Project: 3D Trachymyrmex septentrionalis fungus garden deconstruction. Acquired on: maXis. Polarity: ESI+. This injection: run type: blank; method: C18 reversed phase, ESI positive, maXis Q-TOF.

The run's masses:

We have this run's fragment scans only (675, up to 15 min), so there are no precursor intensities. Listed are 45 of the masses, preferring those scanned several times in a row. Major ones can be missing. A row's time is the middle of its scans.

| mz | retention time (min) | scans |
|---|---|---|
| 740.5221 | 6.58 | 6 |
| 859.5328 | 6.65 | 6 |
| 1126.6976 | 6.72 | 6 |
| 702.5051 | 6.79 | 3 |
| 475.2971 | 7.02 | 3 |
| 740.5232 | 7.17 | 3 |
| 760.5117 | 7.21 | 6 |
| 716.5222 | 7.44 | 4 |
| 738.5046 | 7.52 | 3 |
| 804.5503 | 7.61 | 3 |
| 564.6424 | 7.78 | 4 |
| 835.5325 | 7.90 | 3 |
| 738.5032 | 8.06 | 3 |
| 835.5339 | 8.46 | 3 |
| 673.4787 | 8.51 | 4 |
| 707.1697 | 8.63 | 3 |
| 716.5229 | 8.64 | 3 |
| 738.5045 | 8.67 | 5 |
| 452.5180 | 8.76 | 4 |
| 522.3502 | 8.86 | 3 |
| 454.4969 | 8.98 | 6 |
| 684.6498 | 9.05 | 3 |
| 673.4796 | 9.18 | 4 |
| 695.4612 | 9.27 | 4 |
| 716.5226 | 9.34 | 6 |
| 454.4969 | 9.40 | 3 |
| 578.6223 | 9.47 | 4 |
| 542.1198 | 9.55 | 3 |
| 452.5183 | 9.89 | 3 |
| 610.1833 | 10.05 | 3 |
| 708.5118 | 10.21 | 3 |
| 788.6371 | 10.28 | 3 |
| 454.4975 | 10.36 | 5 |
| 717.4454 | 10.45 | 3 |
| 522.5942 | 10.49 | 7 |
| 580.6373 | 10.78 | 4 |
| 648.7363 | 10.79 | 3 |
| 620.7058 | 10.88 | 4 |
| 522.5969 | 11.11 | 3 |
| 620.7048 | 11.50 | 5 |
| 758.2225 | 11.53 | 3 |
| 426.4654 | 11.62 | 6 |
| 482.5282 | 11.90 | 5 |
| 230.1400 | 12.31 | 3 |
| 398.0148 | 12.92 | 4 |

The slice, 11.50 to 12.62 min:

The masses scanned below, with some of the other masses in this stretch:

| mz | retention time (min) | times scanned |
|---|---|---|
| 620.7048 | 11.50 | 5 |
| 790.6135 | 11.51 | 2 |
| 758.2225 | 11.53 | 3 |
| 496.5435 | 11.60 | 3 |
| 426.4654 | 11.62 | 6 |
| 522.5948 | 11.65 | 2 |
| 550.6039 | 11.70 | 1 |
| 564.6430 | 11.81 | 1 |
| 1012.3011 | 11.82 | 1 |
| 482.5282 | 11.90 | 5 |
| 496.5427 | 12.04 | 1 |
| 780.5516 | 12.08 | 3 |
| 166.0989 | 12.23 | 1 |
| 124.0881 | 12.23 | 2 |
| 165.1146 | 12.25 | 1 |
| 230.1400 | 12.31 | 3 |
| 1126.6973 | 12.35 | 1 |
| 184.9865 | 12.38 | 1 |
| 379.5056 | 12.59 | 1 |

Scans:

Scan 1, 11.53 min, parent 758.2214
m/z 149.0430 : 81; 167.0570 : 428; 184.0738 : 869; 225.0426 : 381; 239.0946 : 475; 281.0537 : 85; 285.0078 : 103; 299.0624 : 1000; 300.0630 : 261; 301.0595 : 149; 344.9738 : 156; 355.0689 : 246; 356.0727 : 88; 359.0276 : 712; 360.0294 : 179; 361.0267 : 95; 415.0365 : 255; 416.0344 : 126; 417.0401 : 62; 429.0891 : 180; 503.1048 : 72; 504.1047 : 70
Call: Reads as siloxane background ion.

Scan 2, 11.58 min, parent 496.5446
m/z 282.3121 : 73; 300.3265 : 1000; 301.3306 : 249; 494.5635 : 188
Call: Ion formula C33H70NO+; adduct and structure open.
Fragment ions:
- 300.3265 C19H42NO+

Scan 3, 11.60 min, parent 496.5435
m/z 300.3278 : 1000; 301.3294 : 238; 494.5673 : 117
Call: Ion formula C33H70NO+; adduct and structure open.
Fragment ions:
- 300.3278 C19H42NO+

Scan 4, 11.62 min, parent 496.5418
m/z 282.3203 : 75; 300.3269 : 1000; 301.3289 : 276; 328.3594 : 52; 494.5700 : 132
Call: Ion formula C33H70NO+; adduct and structure open.
Fragment ions:
- 328.3594 C21H46NO+
- 300.3269 C19H42NO+

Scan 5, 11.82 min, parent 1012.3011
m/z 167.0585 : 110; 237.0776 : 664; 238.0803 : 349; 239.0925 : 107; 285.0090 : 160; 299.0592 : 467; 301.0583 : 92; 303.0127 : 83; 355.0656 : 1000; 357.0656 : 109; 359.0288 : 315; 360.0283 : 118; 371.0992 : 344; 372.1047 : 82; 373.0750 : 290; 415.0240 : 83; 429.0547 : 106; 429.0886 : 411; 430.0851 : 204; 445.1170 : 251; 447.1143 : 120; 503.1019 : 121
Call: Reads as siloxane background ion.

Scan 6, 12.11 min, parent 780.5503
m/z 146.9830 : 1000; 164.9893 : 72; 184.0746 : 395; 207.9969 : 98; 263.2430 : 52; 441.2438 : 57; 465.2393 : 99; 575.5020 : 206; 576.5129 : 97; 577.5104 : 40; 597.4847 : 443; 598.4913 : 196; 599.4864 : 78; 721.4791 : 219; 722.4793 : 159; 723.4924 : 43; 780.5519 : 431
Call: Tentatively the lipid PC 34:2 (C42H80NO8P, [M+Na]+).
Fragment ions:
- 780.5519 C42H80NNaO8P+ precursor
- 723.4924 C39H73NaO8P+
- 722.4793 C38H70NNaO8P+
- 721.4791 C39H71NaO8P+
- 465.2393 C23H39NaO6P+
- 441.2438 C23H38O6P+
- 146.9830 C2H5NaO4P+

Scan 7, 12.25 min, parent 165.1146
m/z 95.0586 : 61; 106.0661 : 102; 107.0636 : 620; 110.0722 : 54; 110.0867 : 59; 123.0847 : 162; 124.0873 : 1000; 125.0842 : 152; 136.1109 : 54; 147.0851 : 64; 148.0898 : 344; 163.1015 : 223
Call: Best ion formula, uncertain: C8H13N4+. This scan alone may not settle the call.

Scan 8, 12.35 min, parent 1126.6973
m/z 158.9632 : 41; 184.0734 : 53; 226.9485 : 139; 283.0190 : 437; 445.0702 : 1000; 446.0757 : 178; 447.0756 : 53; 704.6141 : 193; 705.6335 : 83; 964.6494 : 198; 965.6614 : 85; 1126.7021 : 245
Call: Best ion formula, uncertain: C54H106NNaO19P+.
Chance of each structure for C54H106NO19P [M+Na]+:
- MIPC-D (C24), CCCCCCCCCCCCCCCCCCCCCC(O)C(O)C(=O)NC(COP(=O)(O)OC1C(O)C(O)C(O)C(O)C1OC1OC(CO)C(O)C(O)C1O)C(O)C(O)CCCCCCCCCCCCCC: 0.11
- none of these: 0.89
Fragment ions:
- 1126.7021 C54H106NNaO19P+ precursor
- 964.6494 C48H96NNaO14P+
- 283.0190 C6H13NaO9P+
- 226.9485 C3H2NO9P+•

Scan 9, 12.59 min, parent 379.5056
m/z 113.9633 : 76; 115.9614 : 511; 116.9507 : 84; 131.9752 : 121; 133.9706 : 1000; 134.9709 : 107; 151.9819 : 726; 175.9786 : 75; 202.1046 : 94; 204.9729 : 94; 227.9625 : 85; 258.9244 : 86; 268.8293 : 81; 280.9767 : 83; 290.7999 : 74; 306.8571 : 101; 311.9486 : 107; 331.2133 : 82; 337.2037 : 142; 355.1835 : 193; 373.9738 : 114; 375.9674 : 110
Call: Reads as inorganic or metal-containing ion. This scan alone may not settle the call.

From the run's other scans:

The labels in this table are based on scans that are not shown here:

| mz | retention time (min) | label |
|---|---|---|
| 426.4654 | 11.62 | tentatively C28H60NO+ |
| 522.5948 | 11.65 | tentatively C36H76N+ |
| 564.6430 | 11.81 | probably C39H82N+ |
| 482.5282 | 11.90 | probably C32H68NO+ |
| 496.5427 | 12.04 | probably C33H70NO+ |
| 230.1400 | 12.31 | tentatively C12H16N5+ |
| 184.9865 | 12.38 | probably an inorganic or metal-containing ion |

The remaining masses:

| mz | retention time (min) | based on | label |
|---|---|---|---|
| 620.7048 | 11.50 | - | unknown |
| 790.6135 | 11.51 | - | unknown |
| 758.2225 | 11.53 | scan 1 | probably a siloxane background ion |
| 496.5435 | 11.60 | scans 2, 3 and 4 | C33H70NO+ |
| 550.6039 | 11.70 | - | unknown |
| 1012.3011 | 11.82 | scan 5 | probably a siloxane background ion |
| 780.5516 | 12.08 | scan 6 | tentatively PC 34:2, C42H80NO8P [M+Na]+ |
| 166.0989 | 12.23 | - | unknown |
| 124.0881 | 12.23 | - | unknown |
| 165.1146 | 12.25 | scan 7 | tentatively C8H13N4+ |
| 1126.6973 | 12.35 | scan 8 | tentatively C54H106NNaO19P+ |
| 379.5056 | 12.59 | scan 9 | probably an inorganic or metal-containing ion |